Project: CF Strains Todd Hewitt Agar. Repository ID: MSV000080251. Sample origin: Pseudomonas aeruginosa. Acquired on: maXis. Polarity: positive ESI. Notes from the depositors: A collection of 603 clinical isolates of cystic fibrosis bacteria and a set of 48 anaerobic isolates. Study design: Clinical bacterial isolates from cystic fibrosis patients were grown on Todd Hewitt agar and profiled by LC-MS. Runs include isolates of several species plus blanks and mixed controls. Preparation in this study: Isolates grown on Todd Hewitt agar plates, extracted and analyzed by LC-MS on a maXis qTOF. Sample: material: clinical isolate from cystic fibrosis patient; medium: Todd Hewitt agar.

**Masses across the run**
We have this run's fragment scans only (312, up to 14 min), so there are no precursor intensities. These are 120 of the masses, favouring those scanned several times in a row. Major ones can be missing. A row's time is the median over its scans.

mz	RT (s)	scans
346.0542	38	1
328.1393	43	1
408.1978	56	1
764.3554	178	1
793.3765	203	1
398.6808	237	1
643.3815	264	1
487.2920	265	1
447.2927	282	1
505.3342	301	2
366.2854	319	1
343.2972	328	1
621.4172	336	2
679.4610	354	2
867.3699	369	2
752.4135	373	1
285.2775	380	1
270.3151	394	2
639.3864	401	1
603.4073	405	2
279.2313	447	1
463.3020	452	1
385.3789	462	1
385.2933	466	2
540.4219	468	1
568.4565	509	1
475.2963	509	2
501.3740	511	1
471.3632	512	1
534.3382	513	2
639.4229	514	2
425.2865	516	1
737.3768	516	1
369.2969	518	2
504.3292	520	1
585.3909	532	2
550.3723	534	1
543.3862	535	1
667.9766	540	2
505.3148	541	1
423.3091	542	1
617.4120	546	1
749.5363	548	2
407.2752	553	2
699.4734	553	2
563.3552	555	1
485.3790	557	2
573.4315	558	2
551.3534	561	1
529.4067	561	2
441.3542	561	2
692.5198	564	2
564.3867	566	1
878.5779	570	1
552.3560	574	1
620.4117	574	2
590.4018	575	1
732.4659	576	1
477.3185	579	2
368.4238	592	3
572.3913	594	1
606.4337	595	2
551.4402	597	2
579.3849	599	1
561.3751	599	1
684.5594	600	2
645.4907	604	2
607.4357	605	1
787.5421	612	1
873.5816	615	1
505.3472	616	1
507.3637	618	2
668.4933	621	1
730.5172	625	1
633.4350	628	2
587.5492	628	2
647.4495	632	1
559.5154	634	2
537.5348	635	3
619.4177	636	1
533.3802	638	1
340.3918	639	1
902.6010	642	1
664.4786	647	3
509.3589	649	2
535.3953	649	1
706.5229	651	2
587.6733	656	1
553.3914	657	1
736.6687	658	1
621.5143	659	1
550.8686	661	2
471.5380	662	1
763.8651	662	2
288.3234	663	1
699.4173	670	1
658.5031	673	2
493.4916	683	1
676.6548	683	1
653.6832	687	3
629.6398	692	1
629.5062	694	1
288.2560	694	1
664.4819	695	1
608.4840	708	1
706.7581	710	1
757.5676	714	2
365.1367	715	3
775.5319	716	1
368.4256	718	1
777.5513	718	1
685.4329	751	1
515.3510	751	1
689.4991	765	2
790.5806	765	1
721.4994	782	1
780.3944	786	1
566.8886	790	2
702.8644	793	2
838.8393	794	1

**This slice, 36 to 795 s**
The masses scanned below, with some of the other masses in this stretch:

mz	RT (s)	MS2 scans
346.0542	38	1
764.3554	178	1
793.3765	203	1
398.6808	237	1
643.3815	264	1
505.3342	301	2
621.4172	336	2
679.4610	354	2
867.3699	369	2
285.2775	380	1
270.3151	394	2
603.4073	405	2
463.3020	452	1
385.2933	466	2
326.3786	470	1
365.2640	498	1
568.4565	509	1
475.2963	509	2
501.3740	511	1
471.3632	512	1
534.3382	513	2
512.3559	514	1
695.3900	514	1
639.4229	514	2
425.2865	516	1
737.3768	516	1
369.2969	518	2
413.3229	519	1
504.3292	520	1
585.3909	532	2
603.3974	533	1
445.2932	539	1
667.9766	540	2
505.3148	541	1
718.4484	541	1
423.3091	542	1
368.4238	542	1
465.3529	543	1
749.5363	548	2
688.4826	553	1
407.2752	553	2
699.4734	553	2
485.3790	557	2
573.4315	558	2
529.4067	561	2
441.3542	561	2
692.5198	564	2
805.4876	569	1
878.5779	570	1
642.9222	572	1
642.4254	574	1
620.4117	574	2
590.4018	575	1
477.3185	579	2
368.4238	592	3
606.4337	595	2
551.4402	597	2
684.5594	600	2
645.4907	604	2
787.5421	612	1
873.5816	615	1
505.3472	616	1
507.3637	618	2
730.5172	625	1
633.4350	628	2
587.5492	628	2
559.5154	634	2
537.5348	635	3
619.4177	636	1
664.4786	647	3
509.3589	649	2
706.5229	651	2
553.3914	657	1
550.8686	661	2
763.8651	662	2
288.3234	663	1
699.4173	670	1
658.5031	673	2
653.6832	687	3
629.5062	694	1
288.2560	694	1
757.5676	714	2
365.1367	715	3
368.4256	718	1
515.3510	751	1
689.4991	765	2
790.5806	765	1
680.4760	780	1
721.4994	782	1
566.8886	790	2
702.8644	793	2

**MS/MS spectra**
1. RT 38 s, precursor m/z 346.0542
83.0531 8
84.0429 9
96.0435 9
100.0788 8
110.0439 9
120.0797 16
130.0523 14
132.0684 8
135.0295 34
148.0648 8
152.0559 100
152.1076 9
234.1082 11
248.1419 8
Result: Best ion formula, uncertain: C10H13N5O7P+.

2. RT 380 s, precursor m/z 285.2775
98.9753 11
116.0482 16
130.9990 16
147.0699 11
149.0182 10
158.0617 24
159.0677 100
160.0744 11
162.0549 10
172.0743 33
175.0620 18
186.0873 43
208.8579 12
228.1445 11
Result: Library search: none. No confident formula.

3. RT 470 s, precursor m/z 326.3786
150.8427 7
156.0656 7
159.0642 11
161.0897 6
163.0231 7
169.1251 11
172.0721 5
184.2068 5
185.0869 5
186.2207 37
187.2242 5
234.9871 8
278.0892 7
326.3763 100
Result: [M]+ of C22H48N: Didecyl-dimethylammonium, CCCCCCCCCC[N+](C)(C)CCCCCCCCCC, or an isomer much like it.

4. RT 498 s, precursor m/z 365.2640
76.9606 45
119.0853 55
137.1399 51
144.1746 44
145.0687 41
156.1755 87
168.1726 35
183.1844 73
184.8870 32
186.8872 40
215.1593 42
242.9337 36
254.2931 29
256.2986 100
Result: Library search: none. No confident formula. Low-mass fragments fit 156.1755 C10H22N+, 144.1746 C9H22N+, 119.0853 C9H11+.

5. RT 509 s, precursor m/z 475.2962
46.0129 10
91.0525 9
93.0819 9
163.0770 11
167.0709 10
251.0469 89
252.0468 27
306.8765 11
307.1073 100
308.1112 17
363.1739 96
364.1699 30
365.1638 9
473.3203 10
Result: Best ion formula, uncertain: C28H44O4P+.
Structure candidates for C28H43O4P [M+H]+, most likely first:
CC(C)(C)CC(C)(C)c1ccc(OP(=O)(O)Oc2ccc(C(C)(C)CC(C)(C)C)cc2)cc1, p=0.18
bis(4-tert-butylphenyl) 2-ethylhexyl phosphate, CCCCC(CC)COP(=O)(Oc1ccc(C(C)(C)C)cc1)Oc1ccc(C(C)(C)C)cc1, p=0.13
bis(2,4-ditert-butylphenyl) hydrogen phosphate, CC(C)(C)c1ccc(OP(=O)(O)Oc2ccc(C(C)(C)C)cc2C(C)(C)C)c(C(C)(C)C)c1, p=0.06
2-hexyldecyl diphenyl phosphate, CCCCCCCCC(CCCCCC)COP(=O)(Oc1ccccc1)Oc1ccccc1, p=0.03
other, p=0.60

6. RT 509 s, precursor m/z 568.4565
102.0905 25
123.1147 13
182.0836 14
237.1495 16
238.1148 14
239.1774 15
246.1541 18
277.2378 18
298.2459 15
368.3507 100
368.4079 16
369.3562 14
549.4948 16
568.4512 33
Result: Best ion formula, uncertain: C33H62NO6+. This scan alone may not settle the call.

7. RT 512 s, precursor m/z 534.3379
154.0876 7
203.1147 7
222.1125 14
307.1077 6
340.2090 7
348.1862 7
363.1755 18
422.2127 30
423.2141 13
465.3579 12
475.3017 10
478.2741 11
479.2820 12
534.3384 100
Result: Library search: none. No confident formula. Neutral losses: C4H8 to 478.2741.

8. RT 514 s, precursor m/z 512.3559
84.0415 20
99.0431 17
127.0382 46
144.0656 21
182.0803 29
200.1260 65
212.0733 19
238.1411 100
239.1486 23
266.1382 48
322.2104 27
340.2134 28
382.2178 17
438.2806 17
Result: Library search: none. No confident formula. Low-mass fragments fit 144.0656 C6H10NO3+.

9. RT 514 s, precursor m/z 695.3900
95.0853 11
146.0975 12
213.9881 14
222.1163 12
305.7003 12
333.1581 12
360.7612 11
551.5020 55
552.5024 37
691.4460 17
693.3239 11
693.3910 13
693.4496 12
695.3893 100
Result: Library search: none. No confident formula. Low-mass fragments fit 95.0853 C7H11+.

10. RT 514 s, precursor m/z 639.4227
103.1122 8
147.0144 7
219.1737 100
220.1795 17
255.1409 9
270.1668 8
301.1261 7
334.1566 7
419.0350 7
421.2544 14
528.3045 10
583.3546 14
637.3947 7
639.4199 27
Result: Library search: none. No confident formula. Neutral losses: C4H8 to 583.3546. Low-mass fragments fit 103.1122 C6H15O+.

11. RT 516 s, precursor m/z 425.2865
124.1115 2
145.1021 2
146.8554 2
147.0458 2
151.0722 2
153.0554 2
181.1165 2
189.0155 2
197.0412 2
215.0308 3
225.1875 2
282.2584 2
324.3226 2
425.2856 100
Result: Best ion formula, uncertain: C22H42NaO6+. Another ion of the same compound would help confirm this.

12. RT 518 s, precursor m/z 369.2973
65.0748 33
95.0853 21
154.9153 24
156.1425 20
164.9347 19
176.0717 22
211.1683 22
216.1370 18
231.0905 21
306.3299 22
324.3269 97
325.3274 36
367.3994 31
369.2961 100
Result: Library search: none. No confident formula. Low-mass fragments fit 95.0853 C7H11+.

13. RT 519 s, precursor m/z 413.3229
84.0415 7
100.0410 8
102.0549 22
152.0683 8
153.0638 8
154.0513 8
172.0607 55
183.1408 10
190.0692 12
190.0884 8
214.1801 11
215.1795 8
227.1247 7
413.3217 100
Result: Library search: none. No confident formula. Low-mass fragments fit 102.0549 C4H8NO2+.

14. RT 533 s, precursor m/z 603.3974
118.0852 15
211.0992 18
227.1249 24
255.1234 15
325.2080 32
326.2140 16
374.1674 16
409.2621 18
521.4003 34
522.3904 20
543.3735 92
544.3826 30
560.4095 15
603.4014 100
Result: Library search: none. No confident formula. Neutral losses: C2H4O2 to 543.3735. Low-mass fragments fit 118.0852 C5H12NO2+.

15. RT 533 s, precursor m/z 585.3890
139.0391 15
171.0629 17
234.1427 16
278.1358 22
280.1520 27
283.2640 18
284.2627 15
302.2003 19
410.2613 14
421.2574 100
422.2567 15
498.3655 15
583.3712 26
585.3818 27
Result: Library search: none. No confident formula.

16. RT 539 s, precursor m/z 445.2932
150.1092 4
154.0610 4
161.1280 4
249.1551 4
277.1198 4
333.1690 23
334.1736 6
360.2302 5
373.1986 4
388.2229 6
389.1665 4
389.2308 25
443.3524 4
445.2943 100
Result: Best ion formula, uncertain: C25H42NaO5+. Another ion of the same compound would help confirm this.

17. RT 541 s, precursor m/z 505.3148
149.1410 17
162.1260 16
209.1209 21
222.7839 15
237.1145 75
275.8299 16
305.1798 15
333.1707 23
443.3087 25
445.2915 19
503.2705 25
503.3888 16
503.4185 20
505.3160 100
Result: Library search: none. No confident formula. Neutral losses: C2H4O2 to 445.2915.

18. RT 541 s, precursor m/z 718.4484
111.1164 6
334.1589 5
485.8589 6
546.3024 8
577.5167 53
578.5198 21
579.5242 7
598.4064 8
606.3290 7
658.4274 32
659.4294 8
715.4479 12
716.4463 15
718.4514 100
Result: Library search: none. No confident formula. Neutral losses: C2H4O2 to 658.4274. Low-mass fragments fit 111.1164 C8H15+.

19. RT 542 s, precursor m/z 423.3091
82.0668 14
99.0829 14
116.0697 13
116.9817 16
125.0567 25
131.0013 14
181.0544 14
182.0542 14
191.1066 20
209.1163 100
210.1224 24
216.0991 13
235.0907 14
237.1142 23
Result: Best ion formula, uncertain: C25H43O5+. This scan alone may not settle the call.

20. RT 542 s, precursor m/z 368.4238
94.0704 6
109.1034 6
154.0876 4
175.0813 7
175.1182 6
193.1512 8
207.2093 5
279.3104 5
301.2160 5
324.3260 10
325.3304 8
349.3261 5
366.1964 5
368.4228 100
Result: Best ion formula, uncertain: C25H54N+. This scan alone may not settle the call.

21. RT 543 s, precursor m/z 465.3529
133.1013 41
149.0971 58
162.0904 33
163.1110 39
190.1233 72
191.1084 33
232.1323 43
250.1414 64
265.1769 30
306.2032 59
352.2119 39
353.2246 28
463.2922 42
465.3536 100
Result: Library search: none. No confident formula. Low-mass fragments fit 133.1013 C10H13+.

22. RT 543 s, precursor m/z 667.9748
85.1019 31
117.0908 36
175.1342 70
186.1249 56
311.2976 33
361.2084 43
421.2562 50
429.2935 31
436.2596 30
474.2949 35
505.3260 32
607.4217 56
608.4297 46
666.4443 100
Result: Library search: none. No confident formula. Low-mass fragments fit 85.1019 C6H13+.

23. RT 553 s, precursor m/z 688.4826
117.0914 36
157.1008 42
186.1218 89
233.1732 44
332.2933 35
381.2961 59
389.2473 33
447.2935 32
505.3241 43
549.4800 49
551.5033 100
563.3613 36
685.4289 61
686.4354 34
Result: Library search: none. No confident formula. Low-mass fragments fit 157.1008 C12H13+, 117.0914 C6H13O2+.

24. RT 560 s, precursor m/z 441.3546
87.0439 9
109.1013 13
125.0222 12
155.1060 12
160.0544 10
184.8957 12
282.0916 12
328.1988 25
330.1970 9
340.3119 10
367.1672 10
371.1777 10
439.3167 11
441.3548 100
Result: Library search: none. No confident formula. Low-mass fragments fit 109.1013 C8H13+, 87.0439 C4H7O2+.

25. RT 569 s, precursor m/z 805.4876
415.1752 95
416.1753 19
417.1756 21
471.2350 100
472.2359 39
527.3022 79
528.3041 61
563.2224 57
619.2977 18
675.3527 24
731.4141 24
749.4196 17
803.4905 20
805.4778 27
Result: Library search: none. No confident formula. Neutral losses: C4H8 to 749.4196.

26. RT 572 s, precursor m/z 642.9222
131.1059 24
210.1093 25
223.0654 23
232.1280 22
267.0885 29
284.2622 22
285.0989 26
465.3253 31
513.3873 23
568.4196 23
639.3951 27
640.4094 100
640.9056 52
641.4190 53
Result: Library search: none. No confident formula.

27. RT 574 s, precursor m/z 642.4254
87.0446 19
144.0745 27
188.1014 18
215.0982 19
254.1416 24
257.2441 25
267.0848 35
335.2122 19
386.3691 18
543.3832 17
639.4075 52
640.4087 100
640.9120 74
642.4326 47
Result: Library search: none. No confident formula. Low-mass fragments fit 87.0446 C4H7O2+.

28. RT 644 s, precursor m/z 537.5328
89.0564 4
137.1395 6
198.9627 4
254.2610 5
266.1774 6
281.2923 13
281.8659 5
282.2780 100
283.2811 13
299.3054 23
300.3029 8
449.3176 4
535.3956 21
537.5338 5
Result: Best ion formula, uncertain: C34H69N2O2+. This scan alone may not settle the call.
Structure candidates for C34H68N2O2 [M+H]+, most likely first:
N-[2-(hexadecanoylamino)ethyl]hexadecanamide, CCCCCCCCCCCCCCCC(=O)NCCNC(=O)CCCCCCCCCCCCCCC, p=0.19
2-hexyl-N-[2-(2-hexyldecanoylamino)ethyl]decanamide, CCCCCCCCC(CCCCCC)C(=O)NCCNC(=O)C(CCCCCC)CCCCCCCC, p=0.03
other, p=0.78

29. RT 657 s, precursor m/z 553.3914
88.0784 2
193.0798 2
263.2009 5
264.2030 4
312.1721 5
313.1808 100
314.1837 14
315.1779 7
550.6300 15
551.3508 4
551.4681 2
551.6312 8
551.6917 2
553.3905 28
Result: Best ion formula, uncertain: C30H58NaO5S+.
Structure candidates for C30H58O5S [M+Na]+, most likely first:
Didodecyl 3,3'-sulphinylbispropionate, CCCCCCCCCCCCOC(=O)CC[S+]([O-])CCC(=O)OCCCCCCCCCCCC, p=0.37
other, p=0.63

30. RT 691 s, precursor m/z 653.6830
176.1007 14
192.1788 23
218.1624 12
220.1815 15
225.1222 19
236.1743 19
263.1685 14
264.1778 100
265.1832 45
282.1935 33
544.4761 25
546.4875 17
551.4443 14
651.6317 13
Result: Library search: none. No confident formula.

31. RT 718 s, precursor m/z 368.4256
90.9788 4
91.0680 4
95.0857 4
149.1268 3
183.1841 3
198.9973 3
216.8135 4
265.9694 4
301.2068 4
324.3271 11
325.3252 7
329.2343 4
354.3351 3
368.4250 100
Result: Ion formula C25H54N+; adduct and structure open. This scan alone may not settle the call.

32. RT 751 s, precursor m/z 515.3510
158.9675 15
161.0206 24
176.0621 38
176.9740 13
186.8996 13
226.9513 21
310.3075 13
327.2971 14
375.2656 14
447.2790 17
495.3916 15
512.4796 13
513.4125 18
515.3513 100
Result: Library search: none. No confident formula.

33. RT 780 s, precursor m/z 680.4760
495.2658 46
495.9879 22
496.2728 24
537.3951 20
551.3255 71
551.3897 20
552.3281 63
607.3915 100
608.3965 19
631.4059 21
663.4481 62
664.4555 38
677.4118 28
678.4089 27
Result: Best ion formula, uncertain: C42H67NO4P+. This scan alone may not settle the call.

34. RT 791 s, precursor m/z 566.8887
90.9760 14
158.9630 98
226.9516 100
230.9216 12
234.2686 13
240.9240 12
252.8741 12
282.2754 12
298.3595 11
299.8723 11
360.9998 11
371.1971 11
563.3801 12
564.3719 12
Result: Likely salt cluster ion. This scan alone may not settle the call.

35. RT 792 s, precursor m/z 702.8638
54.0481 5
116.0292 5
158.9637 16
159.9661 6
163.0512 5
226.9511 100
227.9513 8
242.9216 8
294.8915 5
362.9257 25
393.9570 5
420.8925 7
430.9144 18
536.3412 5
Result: Likely salt cluster ion. This scan alone may not settle the call.

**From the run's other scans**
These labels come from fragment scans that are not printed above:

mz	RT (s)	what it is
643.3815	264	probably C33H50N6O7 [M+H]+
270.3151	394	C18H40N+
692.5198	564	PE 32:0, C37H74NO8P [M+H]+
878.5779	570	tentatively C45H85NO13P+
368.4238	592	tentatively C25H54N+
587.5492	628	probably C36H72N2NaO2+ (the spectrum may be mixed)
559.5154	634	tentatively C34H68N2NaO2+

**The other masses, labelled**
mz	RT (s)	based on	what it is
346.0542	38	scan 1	tentatively C10H13N5O7P+
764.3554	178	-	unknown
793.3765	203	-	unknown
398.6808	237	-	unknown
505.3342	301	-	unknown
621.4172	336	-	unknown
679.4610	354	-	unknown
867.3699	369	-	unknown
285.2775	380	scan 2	unknown
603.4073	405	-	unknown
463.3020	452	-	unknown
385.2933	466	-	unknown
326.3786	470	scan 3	likely Didecyl-dimethylammonium or an isomer, C22H48N [M]+, usually a lab contaminant
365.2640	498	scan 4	unknown
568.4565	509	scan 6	tentatively C33H62NO6+
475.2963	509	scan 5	tentatively C28H44O4P+
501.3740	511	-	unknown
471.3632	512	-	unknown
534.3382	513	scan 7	unknown
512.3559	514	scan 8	unknown
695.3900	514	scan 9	unknown
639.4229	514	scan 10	unknown
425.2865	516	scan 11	tentatively C22H42NaO6+
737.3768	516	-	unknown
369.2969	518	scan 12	unknown
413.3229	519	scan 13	unknown
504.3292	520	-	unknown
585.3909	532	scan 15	unknown
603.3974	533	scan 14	unknown
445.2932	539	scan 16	tentatively C25H42NaO5+
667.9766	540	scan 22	unknown
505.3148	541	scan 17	unknown
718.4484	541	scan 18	unknown
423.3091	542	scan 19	tentatively C25H43O5+
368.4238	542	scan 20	tentatively C25H54N+
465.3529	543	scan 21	unknown
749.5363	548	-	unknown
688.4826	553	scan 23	unknown
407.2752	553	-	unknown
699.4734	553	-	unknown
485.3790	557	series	probably a PEG-type polymer or detergent, in a series 44.026 Da apart in neutral mass
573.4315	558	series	probably a PEG-type polymer or detergent, in a series 44.026 Da apart in neutral mass
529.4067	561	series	probably a PEG-type polymer or detergent, in a series 44.026 Da apart in neutral mass
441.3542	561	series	probably a PEG-type polymer or detergent, in a series 44.026 Da apart in neutral mass
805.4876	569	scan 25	unknown
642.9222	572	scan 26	unknown
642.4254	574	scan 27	unknown
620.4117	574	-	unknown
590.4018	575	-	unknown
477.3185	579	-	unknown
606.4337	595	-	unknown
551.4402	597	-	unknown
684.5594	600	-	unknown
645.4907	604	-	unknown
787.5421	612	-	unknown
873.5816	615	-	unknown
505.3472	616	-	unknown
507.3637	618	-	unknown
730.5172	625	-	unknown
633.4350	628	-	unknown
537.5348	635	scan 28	tentatively C34H69N2O2+
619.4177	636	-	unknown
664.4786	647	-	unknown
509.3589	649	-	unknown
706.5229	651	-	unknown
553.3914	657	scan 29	tentatively C30H58NaO5S+
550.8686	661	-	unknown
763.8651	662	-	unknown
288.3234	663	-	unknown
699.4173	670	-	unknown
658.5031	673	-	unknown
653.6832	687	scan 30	unknown
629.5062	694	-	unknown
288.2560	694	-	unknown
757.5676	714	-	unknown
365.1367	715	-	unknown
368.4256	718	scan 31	probably C25H54N+
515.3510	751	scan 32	unknown
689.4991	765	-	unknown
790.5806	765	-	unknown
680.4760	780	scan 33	tentatively C42H67NO4P+
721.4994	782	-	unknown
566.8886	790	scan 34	probably a salt cluster ion
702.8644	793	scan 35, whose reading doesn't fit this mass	unknown